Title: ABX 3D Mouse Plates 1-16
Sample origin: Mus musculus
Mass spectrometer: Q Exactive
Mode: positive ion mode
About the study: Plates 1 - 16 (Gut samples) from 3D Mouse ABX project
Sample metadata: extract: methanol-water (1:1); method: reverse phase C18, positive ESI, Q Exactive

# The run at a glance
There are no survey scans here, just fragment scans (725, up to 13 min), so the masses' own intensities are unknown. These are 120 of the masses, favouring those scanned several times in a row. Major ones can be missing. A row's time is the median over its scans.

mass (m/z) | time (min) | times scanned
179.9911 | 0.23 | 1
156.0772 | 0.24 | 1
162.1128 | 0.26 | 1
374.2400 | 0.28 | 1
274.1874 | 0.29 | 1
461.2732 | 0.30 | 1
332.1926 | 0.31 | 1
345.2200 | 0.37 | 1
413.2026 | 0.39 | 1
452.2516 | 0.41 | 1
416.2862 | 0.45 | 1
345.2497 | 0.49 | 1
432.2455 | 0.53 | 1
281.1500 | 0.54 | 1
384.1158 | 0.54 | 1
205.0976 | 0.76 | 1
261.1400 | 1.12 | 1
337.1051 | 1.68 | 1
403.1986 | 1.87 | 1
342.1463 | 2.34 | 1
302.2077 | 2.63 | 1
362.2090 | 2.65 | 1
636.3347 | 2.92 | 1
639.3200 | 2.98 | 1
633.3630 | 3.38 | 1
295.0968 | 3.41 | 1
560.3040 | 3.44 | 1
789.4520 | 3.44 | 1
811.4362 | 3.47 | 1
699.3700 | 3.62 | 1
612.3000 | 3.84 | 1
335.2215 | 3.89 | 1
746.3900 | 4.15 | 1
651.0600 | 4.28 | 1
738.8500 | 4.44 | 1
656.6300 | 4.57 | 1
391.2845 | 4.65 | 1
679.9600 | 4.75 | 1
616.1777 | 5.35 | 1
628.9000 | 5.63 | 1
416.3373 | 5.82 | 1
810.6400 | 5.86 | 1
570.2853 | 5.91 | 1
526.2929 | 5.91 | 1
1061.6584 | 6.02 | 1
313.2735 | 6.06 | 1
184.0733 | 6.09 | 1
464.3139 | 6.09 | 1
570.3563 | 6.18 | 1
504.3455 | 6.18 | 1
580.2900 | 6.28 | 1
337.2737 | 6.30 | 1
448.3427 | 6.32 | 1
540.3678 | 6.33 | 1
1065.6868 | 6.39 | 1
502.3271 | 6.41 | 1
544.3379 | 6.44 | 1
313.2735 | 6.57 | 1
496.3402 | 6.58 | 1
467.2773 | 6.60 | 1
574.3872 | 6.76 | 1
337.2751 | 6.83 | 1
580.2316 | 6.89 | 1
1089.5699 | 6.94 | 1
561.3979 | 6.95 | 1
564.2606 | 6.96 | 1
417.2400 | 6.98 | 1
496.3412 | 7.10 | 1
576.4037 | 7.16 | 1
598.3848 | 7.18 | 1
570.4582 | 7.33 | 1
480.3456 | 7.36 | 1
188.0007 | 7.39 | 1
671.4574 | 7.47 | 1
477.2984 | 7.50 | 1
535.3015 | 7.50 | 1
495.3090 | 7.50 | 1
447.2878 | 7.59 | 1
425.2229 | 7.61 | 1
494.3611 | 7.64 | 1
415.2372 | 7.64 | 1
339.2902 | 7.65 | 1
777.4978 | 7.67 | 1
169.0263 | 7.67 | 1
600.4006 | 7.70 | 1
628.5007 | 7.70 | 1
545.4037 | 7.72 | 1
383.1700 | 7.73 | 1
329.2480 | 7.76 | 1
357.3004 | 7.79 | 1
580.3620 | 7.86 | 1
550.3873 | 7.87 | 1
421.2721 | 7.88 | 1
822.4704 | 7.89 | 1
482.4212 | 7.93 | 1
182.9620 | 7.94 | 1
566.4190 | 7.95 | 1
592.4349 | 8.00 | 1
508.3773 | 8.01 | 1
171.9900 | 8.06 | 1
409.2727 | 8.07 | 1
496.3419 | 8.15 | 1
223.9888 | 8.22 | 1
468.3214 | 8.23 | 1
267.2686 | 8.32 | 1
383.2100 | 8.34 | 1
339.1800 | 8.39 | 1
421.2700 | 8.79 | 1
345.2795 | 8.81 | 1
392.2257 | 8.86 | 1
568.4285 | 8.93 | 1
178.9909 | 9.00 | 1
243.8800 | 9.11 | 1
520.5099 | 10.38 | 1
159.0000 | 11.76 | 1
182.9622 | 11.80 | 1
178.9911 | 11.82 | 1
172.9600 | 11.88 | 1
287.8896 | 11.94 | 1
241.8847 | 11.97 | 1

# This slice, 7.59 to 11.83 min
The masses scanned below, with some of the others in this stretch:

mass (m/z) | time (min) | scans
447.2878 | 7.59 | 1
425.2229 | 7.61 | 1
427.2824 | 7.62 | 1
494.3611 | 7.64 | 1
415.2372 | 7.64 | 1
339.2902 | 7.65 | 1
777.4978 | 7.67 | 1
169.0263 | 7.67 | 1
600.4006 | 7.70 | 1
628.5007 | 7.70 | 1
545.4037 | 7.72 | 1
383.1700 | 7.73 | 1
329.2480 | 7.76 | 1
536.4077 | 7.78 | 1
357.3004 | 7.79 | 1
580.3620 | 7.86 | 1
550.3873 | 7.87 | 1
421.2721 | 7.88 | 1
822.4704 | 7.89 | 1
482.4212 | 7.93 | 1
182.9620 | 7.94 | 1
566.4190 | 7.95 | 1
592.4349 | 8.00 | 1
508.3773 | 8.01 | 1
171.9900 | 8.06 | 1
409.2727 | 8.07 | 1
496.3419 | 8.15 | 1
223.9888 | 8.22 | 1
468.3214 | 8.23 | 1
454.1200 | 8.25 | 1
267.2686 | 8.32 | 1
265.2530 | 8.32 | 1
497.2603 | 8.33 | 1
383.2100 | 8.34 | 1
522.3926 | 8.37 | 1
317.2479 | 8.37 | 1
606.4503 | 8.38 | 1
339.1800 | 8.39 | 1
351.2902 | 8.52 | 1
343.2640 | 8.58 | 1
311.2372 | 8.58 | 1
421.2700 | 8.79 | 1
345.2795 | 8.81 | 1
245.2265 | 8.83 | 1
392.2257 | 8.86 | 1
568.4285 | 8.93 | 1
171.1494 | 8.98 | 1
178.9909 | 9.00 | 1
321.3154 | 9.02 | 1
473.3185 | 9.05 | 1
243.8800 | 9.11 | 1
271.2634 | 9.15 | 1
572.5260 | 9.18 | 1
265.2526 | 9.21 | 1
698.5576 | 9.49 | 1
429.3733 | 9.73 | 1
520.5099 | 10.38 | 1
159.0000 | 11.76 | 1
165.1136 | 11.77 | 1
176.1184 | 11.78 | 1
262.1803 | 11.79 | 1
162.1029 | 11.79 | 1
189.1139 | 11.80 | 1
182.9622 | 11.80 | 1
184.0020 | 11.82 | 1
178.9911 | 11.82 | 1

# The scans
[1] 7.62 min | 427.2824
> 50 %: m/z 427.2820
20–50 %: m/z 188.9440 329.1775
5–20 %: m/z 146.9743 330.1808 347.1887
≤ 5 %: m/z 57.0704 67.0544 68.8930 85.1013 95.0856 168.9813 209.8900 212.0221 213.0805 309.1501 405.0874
Ion formula C25H40NaO4+; adduct and structure open. This ion alone may not settle the call.

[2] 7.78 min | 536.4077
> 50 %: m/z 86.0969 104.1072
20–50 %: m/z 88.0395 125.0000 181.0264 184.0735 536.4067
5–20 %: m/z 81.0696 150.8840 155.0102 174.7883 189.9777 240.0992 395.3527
Tentatively the lipid LPC O-20:1 (C28H58NO6P, [M+H]+).
Peak assignments:
- m/z 81.0696 C6H9+
- m/z 86.0969 C5H12N+
- m/z 88.0395 C3H6NO2+
- m/z 104.1072 C5H14NO+
- m/z 125.0000 C2H6O4P+
- m/z 155.0102 C3H8O5P+
- m/z 181.0264 C5H10O5P+
- m/z 184.0735 C5H15NO4P+
- m/z 240.0992 C8H19NO5P+
- m/z 395.3527 C25H47O3+
- m/z 536.4067 C28H59NO6P+ precursor

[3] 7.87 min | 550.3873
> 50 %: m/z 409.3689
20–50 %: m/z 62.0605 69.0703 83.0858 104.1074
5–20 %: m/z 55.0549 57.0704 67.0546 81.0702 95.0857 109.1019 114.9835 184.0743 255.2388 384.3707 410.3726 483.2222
Ion formula C28H57NO7P+; adduct and structure open. Likely class: Glycerophospholipids.
Peak assignments:
- m/z 55.0549 C4H7+
- m/z 57.0704 C4H9+
- m/z 62.0605 C2H8NO+
- m/z 67.0546 C5H7+
- m/z 69.0703 C5H9+
- m/z 81.0702 C6H9+
- m/z 83.0858 C6H11+
- m/z 95.0857 C7H11+
- m/z 104.1074 C5H14NO+
- m/z 109.1019 C8H13+
- m/z 184.0743 C5H15NO4P+
- m/z 409.3689 C26H49O3+

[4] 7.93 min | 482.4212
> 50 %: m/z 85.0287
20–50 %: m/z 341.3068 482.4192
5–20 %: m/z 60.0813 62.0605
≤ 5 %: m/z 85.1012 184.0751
Ion formula C29H56NO4+; adduct and structure open. Likely class: Fatty Acyls.
Peak assignments:
- m/z 60.0813 C3H10N+
- m/z 62.0605 C2H8NO+
- m/z 85.0287 C4H5O2+
- m/z 85.1012 C6H13+
- m/z 341.3068 C21H41O3+
- m/z 482.4192 C29H56NO4+ precursor

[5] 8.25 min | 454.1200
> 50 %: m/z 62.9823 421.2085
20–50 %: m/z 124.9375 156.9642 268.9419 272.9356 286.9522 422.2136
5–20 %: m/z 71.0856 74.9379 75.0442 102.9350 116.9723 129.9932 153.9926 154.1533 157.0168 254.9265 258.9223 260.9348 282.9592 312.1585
By mass alone: 75.0442 C3H7O2+, 71.0856 C5H11+.

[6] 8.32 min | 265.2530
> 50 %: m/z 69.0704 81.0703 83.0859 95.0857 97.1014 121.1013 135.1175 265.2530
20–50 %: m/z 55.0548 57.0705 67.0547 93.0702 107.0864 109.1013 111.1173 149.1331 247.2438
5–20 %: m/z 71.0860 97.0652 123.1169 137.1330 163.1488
[M+H-H2O]+ of FA 18:1, C18H34O2; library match, given at the level the spectrum supports. Belongs to fatty acid.
Peak assignments:
- m/z 55.0548 C4H7+
- m/z 57.0705 C4H9+
- m/z 67.0547 C5H7+
- m/z 69.0704 C5H9+
- m/z 71.0860 C5H11+
- m/z 81.0703 C6H9+
- m/z 83.0859 C6H11+
- m/z 93.0702 C7H9+
- m/z 95.0857 C7H11+
- m/z 97.0652 C6H9O+
- m/z 97.1014 C7H13+
- m/z 107.0864 C8H11+
- m/z 109.1013 C8H13+
- m/z 111.1173 C8H15+
- m/z 121.1013 C9H13+
- m/z 123.1169 C9H15+
- m/z 135.1175 C10H15+
- m/z 137.1330 C10H17+
- m/z 149.1331 C11H17+
- m/z 163.1488 C12H19+
- m/z 265.2530 C18H33O+ precursor

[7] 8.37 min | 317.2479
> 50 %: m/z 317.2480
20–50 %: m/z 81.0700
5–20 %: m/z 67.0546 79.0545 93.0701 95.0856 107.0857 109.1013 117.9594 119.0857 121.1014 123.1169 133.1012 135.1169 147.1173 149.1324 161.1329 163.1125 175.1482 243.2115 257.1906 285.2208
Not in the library, but it fragments like FA 20:5 ethyl ester offset by -14.0157 = -CH2. Likely C21H32O2, observed as [M+H]+. Likely change: one CH2 fewer (demethylated form or lower homolog). The scaffold is a hypothesis.
Peak assignments:
- m/z 67.0546 C5H7+
- m/z 79.0545 C6H7+
- m/z 81.0700 C6H9+
- m/z 93.0701 C7H9+
- m/z 95.0856 C7H11+
- m/z 107.0857 C8H11+
- m/z 109.1013 C8H13+
- m/z 119.0857 C9H11+
- m/z 121.1014 C9H13+
- m/z 123.1169 C9H15+
- m/z 133.1012 C10H13+
- m/z 135.1169 C10H15+
- m/z 147.1173 C11H15+
- m/z 149.1324 C11H17+
- m/z 161.1329 C12H17+
- m/z 163.1125 C11H15O+
- m/z 175.1482 C13H19+
- m/z 243.2115 C18H27+
- m/z 257.1906 C18H25O+
- m/z 285.2208 C20H29O+
- m/z 317.2480 C21H33O2+ precursor

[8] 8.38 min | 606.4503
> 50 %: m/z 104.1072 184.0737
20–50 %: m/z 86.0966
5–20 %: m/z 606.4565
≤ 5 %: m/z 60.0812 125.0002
Fragments are those of a lysophosphatidylcholine. Mass fits LPC 24:1, C32H64NO7P, as [M+H]+.
Peak assignments:
- m/z 60.0812 C3H10N+
- m/z 86.0966 C5H12N+
- m/z 104.1072 C5H14NO+
- m/z 125.0002 C2H6O4P+
- m/z 184.0737 C5H15NO4P+
- m/z 606.4565 C32H65NO7P+ precursor

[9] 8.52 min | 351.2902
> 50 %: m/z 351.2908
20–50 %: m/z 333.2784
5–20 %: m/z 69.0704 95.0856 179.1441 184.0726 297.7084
Ion formula C22H39O3+; adduct and structure open.
Ranked candidates for C22H38O3 [M+H]+:
- 3,4-Dimethyl-5-pentyl-2-furanundecanoic acid, CCCCCc1oc(CCCCCCCCCCC(=O)O)c(C)c1C 0.16
- 11-(5-heptylfuran-2-yl)undecanoic acid, CCCCCCCc1ccc(CCCCCCCCCCC(=O)O)o1 0.11
- C=CC(C)CCC1OC2(CCC1C)CCC(C)C(C(C)CCC=O)O2 0.09
- 13-(3,4-dimethyl-5-propylfuran-2-yl)-tridecanoic acid, CCCc1oc(CCCCCCCCCCCCC(=O)O)c(C)c1C 0.09
- 2-(1-hydroxyhexadecylidene)cyclohexane-1,3-dione, CCCCCCCCCCCCCCCC(O)=C1C(=O)CCCC1=O 0.07
- not listed 0.48
Peak assignments:
- m/z 69.0704 C5H9+
- m/z 95.0856 C7H11+
- m/z 179.1441 C12H19O+
- m/z 333.2784 C22H37O2+
- m/z 351.2908 C22H39O3+ precursor

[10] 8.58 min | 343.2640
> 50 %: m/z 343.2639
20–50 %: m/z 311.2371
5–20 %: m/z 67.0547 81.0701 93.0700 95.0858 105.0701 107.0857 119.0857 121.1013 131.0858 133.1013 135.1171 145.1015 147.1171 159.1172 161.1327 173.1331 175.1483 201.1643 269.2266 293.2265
C23H35O2+ fits the precursor's mass; [M+H]+ of C23H34O2. Structure not assigned.
Peak assignments:
- m/z 67.0547 C5H7+
- m/z 81.0701 C6H9+
- m/z 93.0700 C7H9+
- m/z 95.0858 C7H11+
- m/z 105.0701 C8H9+
- m/z 107.0857 C8H11+
- m/z 119.0857 C9H11+
- m/z 121.1013 C9H13+
- m/z 131.0858 C10H11+
- m/z 133.1013 C10H13+
- m/z 135.1171 C10H15+
- m/z 145.1015 C11H13+
- m/z 147.1171 C11H15+
- m/z 159.1172 C12H15+
- m/z 161.1327 C12H17+
- m/z 173.1331 C13H17+
- m/z 175.1483 C13H19+
- m/z 201.1643 C15H21+
- m/z 269.2266 C20H29+
- m/z 293.2265 C22H29+
- m/z 311.2371 C22H31O+
- m/z 343.2639 C23H35O2+ precursor

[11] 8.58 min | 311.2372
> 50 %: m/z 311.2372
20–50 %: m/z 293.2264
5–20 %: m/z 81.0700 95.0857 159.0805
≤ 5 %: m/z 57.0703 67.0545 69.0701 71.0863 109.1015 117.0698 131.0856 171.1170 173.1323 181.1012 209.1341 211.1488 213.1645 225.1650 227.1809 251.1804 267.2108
Ion formula C22H31O+; adduct and structure open. May be an in-source fragment.
Peak assignments:
- m/z 57.0703 C4H9+
- m/z 67.0545 C5H7+
- m/z 69.0701 C5H9+
- m/z 71.0863 C5H11+
- m/z 81.0700 C6H9+
- m/z 95.0857 C7H11+
- m/z 109.1015 C8H13+
- m/z 117.0698 C9H9+
- m/z 131.0856 C10H11+
- m/z 159.0805 C11H11O+
- m/z 171.1170 C13H15+
- m/z 173.1323 C13H17+
- m/z 181.1012 C14H13+
- m/z 211.1488 C16H19+
- m/z 213.1645 C16H21+
- m/z 225.1650 C17H21+
- m/z 227.1809 C17H23+
- m/z 251.1804 C19H23+
- m/z 267.2108 C20H27+
- m/z 293.2264 C22H29+
- m/z 311.2372 C22H31O+ precursor

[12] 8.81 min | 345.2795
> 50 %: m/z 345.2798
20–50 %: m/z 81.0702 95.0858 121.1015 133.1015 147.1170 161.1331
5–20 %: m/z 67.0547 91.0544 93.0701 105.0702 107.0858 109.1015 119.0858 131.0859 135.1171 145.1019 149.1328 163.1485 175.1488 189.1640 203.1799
Ion formula C23H37O2+; adduct and structure open.
Peak assignments:
- m/z 67.0547 C5H7+
- m/z 81.0702 C6H9+
- m/z 91.0544 C7H7+
- m/z 93.0701 C7H9+
- m/z 95.0858 C7H11+
- m/z 105.0702 C8H9+
- m/z 107.0858 C8H11+
- m/z 109.1015 C8H13+
- m/z 119.0858 C9H11+
- m/z 121.1015 C9H13+
- m/z 131.0859 C10H11+
- m/z 133.1015 C10H13+
- m/z 135.1171 C10H15+
- m/z 145.1019 C11H13+
- m/z 147.1170 C11H15+
- m/z 149.1328 C11H17+
- m/z 161.1331 C12H17+
- m/z 163.1485 C12H19+
- m/z 175.1488 C13H19+
- m/z 189.1640 C14H21+
- m/z 203.1799 C15H23+
- m/z 345.2798 C23H37O2+ precursor

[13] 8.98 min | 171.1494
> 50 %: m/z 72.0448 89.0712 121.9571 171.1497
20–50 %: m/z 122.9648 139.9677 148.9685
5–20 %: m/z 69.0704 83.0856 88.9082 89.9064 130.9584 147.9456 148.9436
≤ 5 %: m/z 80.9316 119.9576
Ion C9H19N2O+, likely [M+H]+ of C9H18N2O; structure open.
Ranked candidates for C9H18N2O [M+H]+:
- 3-Cyclohexyl-1,1-dimethylurea, CN(C)C(=O)NC1CCCCC1 0.49
- not listed 0.51
Peak assignments:
- m/z 69.0704 C5H9+
- m/z 72.0448 C3H6NO+
- m/z 83.0856 C6H11+
- m/z 89.0712 C3H9N2O+
- m/z 171.1497 C9H19N2O+ precursor

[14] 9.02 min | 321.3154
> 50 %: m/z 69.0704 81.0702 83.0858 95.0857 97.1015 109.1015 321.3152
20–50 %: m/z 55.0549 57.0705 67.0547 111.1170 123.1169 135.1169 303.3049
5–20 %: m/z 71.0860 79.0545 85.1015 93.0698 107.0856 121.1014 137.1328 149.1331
Ion formula C22H41O+; adduct and structure open. Likely class: Fatty Acyls.
Peak assignments:
- m/z 55.0549 C4H7+
- m/z 57.0705 C4H9+
- m/z 67.0547 C5H7+
- m/z 69.0704 C5H9+
- m/z 71.0860 C5H11+
- m/z 79.0545 C6H7+
- m/z 81.0702 C6H9+
- m/z 83.0858 C6H11+
- m/z 85.1015 C6H13+
- m/z 93.0698 C7H9+
- m/z 95.0857 C7H11+
- m/z 97.1015 C7H13+
- m/z 107.0856 C8H11+
- m/z 109.1015 C8H13+
- m/z 111.1170 C8H15+
- m/z 121.1014 C9H13+
- m/z 123.1169 C9H15+
- m/z 135.1169 C10H15+
- m/z 137.1328 C10H17+
- m/z 149.1331 C11H17+
- m/z 303.3049 C22H39+
- m/z 321.3152 C22H41O+ precursor

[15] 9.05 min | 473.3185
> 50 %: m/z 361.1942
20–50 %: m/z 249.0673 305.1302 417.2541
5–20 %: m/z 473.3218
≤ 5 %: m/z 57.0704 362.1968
Ion C29H46O3P+, likely [M+H]+ of C29H45O3P; structure open. Likely class: Benzene and substituted derivatives.
Ranked candidates for C29H45O3P [M+H]+:
- CC(C)(C)c1ccc(OP(C)(=O)Oc2ccc(C(C)(C)C)cc2C(C)(C)C)c(C(C)(C)C)c1 0.25
- bis(2,4-ditert-butylphenyl) methyl phosphite, COP(Oc1ccc(C(C)(C)C)cc1C(C)(C)C)Oc1ccc(C(C)(C)C)cc1C(C)(C)C 0.14
- Cc1cc(C(C)(C)C)c(OP(O)Oc2ccc(C(C)(C)C)cc2C(C)(C)C)c(C(C)(C)C)c1 0.11
- not listed 0.50
Peak assignments:
- m/z 57.0704 C4H9+
- m/z 249.0673 C13H14O3P+
- m/z 305.1302 C17H22O3P+
- m/z 361.1942 C21H30O3P+
- m/z 473.3218 C29H46O3P+ precursor

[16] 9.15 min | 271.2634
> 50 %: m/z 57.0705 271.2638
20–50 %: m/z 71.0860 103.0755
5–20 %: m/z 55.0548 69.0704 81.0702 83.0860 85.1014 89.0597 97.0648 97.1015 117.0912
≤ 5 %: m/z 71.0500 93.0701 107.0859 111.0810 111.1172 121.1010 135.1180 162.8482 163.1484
Ion C17H35O2+, likely [M+H]+ of C17H34O2; structure open. Likely class: Fatty Acyls.
Ranked candidates for C17H34O2 [M+H]+:
- Methyl hexadecanoate, CCCCCCCCCCCCCCCC(=O)OC 0.38
- not listed 0.62
Peak assignments:
- m/z 55.0548 C4H7+
- m/z 57.0705 C4H9+
- m/z 69.0704 C5H9+
- m/z 71.0500 C4H7O+
- m/z 71.0860 C5H11+
- m/z 81.0702 C6H9+
- m/z 83.0860 C6H11+
- m/z 85.1014 C6H13+
- m/z 93.0701 C7H9+
- m/z 97.0648 C6H9O+
- m/z 97.1015 C7H13+
- m/z 103.0755 C5H11O2+
- m/z 107.0859 C8H11+
- m/z 111.0810 C7H11O+
- m/z 111.1172 C8H15+
- m/z 117.0912 C6H13O2+
- m/z 121.1010 C9H13+
- m/z 135.1180 C10H15+
- m/z 271.2638 C17H35O2+ precursor

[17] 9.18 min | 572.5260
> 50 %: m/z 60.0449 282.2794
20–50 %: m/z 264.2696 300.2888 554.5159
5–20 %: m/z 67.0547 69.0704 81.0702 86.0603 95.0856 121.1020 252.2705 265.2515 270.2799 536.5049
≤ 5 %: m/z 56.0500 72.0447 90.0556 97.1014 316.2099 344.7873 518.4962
Ion C34H70NO5+, likely [M+H]+ of C34H69NO5; structure open. Likely class: Sphingolipids.
Peak assignments:
- m/z 56.0500 C3H6N+
- m/z 60.0449 C2H6NO+
- m/z 67.0547 C5H7+
- m/z 69.0704 C5H9+
- m/z 72.0447 C3H6NO+
- m/z 81.0702 C6H9+
- m/z 86.0603 C4H8NO+
- m/z 90.0556 C3H8NO2+
- m/z 95.0856 C7H11+
- m/z 97.1014 C7H13+
- m/z 121.1020 C9H13+
- m/z 264.2696 C18H34N+
- m/z 270.2799 C17H36NO+
- m/z 282.2794 C18H36NO+
- m/z 518.4962 C34H64NO2+
- m/z 536.5049 C34H66NO3+
- m/z 554.5159 C34H68NO4+

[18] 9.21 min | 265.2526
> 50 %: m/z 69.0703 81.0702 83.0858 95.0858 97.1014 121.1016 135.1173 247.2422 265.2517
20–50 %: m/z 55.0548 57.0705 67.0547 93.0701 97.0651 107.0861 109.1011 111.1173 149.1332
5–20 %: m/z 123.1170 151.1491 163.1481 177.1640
Ion formula C18H33O+; adduct and structure open. Likely class: Fatty Acyls.
Peak assignments:
- m/z 55.0548 C4H7+
- m/z 57.0705 C4H9+
- m/z 67.0547 C5H7+
- m/z 69.0703 C5H9+
- m/z 81.0702 C6H9+
- m/z 83.0858 C6H11+
- m/z 93.0701 C7H9+
- m/z 95.0858 C7H11+
- m/z 97.0651 C6H9O+
- m/z 97.1014 C7H13+
- m/z 107.0861 C8H11+
- m/z 109.1011 C8H13+
- m/z 111.1173 C8H15+
- m/z 121.1016 C9H13+
- m/z 123.1170 C9H15+
- m/z 135.1173 C10H15+
- m/z 149.1332 C11H17+
- m/z 151.1491 C11H19+
- m/z 163.1481 C12H19+
- m/z 177.1640 C13H21+
- m/z 247.2422 C18H31+
- m/z 265.2517 C18H33O+ precursor

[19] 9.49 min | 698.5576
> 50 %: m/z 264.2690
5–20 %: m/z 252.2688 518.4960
Fragments are those of a hexosylceramide. Mass fits HexCer 18:1;O2/16:1, C40H75NO8, as [M+H]+. Double-bond positions are not determined.
Peak assignments:
- m/z 252.2688 C17H34N+
- m/z 264.2690 C18H34N+
- m/z 518.4960 C34H64NO2+

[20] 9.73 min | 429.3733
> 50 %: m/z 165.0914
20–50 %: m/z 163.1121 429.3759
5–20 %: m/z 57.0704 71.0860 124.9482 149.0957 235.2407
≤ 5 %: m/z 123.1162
Ion formula C29H49O2+; adduct and structure open. Likely class: Prenol lipids.
Ranked candidates for C29H48O2 [M+H]+:
- Cc1c(C)c2c(c(C)c1O)CCC(C)(C=CCC(C)CCCC(C)CCCC(C)C)O2 0.26
- not listed 0.74
Peak assignments:
- m/z 57.0704 C4H9+
- m/z 71.0860 C5H11+
- m/z 123.1162 C9H15+
- m/z 149.0957 C10H13O+
- m/z 163.1121 C11H15O+
- m/z 165.0914 C10H13O2+
- m/z 429.3759 C29H49O2+ precursor

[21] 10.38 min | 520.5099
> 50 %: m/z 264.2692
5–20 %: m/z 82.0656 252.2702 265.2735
[M+H-H2O]+ of Cer 18:1;O2/16:0, C34H67NO3 (rule-based lipid annotation).
Peak assignments:
- m/z 82.0656 C5H8N+
- m/z 264.2692 C18H34N+

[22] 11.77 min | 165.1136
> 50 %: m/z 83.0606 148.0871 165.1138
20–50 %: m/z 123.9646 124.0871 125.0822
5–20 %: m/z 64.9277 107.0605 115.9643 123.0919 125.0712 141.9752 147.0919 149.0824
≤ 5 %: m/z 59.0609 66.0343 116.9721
Ion formula C8H13N4+; adduct and structure open.
Peak assignments:
- m/z 59.0609 C2H7N2+
- m/z 66.0343 C4H4N+
- m/z 83.0606 C4H7N2+
- m/z 107.0605 C6H7N2+
- m/z 123.0919 C7H11N2+
- m/z 124.0871 C6H10N3+
- m/z 125.0822 C5H9N4+
- m/z 148.0871 C8H10N3+
- m/z 149.0824 C7H9N4+
- m/z 165.1138 C8H13N4+ precursor

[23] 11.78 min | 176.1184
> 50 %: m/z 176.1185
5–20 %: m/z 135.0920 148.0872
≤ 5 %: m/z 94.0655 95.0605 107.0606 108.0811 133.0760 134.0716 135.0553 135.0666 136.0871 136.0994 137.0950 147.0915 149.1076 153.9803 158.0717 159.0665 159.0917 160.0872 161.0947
Ion formula C10H14N3+; adduct and structure open.
Peak assignments:
- m/z 94.0655 C6H8N+
- m/z 95.0605 C5H7N2+
- m/z 107.0606 C6H7N2+
- m/z 108.0811 C7H10N+
- m/z 133.0760 C8H9N2+
- m/z 134.0716 C7H8N3+
- m/z 135.0920 C8H11N2+
- m/z 136.0871 C7H10N3+
- m/z 136.0994 C8H12N2+•
- m/z 137.0950 C7H11N3+•
- m/z 147.0915 C9H11N2+
- m/z 148.0872 C8H10N3+
- m/z 149.1076 C9H13N2+
- m/z 159.0917 C10H11N2+
- m/z 160.0872 C9H10N3+
- m/z 161.0947 C9H11N3+•
- m/z 176.1185 C10H14N3+ precursor

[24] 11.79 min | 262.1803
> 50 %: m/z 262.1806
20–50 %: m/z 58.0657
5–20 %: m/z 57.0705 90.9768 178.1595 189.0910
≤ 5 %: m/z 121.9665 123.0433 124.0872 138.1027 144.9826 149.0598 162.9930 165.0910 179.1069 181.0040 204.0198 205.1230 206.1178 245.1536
Ion formula C16H24NO2+; adduct and structure open.
Peak assignments:
- m/z 57.0705 C4H9+
- m/z 58.0657 C3H8N+
- m/z 149.0598 C9H9O2+
- m/z 165.0910 C10H13O2+
- m/z 178.1595 C12H20N+
- m/z 179.1069 C11H15O2+
- m/z 189.0910 C12H13O2+
- m/z 205.1230 C13H17O2+
- m/z 206.1178 C12H16NO2+
- m/z 245.1536 C16H21O2+
- m/z 262.1806 C16H24NO2+ precursor

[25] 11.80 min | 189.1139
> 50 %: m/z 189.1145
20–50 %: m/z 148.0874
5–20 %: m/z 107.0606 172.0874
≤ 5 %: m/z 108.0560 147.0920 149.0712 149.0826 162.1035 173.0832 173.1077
Ion formula C10H13N4+; adduct and structure open.
Peak assignments:
- m/z 107.0606 C6H7N2+
- m/z 108.0560 C5H6N3+
- m/z 147.0920 C9H11N2+
- m/z 148.0874 C8H10N3+
- m/z 149.0826 C7H9N4+
- m/z 162.1035 C9H12N3+
- m/z 172.0874 C10H10N3+
- m/z 173.0832 C9H9N4+
- m/z 189.1145 C10H13N4+ precursor

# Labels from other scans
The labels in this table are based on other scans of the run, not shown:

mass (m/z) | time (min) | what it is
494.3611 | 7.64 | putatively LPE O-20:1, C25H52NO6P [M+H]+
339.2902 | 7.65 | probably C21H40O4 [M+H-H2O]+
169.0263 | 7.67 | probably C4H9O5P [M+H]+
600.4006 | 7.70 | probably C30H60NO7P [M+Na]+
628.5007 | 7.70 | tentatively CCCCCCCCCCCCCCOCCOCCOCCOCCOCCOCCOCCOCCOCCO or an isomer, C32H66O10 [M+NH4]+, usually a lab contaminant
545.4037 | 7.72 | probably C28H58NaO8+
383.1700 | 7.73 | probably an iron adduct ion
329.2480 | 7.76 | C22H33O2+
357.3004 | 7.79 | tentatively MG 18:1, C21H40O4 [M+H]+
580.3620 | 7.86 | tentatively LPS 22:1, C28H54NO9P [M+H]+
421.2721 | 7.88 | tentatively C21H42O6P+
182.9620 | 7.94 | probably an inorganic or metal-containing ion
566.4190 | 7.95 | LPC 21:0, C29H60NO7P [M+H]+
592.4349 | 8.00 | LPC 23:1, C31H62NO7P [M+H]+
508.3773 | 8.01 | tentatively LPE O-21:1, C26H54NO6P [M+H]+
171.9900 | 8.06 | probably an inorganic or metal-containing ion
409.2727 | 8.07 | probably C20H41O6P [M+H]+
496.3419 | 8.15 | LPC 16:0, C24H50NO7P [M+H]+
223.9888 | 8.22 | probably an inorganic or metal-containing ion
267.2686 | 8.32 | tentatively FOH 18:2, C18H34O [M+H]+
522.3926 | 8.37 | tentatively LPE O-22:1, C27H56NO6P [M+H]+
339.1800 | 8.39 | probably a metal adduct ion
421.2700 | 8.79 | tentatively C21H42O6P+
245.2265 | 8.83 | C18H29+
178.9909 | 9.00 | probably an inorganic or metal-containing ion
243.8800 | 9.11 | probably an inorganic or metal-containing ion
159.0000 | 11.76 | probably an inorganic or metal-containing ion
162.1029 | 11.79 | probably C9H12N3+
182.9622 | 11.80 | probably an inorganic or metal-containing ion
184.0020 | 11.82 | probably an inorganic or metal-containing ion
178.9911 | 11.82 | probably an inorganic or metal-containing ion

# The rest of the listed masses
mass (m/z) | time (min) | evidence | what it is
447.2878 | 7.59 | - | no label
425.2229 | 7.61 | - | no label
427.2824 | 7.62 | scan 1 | probably C25H40NaO4+
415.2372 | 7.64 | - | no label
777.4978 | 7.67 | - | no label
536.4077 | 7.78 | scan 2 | tentatively LPC O-20:1, C28H58NO6P [M+H]+
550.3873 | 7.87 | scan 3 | C28H57NO7P+
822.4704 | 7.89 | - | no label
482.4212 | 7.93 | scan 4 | C29H56NO4+
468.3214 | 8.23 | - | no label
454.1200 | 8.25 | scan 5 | no label
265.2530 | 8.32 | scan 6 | putatively FA 18:1, C18H34O2 [M+H-H2O]+
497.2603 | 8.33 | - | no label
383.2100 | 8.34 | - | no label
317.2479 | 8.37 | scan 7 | probably C21H32O2 [M+H]+
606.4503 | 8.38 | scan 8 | LPC 24:1, C32H64NO7P [M+H]+
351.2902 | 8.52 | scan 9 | C22H39O3+
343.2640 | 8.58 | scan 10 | probably C23H34O2 [M+H]+
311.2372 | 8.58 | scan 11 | C22H31O+
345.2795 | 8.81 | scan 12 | C23H37O2+
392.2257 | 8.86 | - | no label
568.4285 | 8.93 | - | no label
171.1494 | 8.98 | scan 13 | probably C9H18N2O [M+H]+
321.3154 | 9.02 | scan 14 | C22H41O+
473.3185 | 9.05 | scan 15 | probably C29H45O3P [M+H]+
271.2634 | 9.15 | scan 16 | probably C17H34O2 [M+H]+
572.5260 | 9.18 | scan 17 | probably C34H69NO5 [M+H]+
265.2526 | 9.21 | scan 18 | C18H33O+
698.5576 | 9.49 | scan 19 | HexCer 18:1;O2/16:1, C40H75NO8 [M+H]+
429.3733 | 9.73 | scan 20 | C29H49O2+
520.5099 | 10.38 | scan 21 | Cer 18:1;O2/16:0, C34H67NO3 [M+H-H2O]+
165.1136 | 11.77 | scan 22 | C8H13N4+
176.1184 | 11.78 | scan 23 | C10H14N3+
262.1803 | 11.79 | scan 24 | C16H24NO2+
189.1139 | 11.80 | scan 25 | C10H13N4+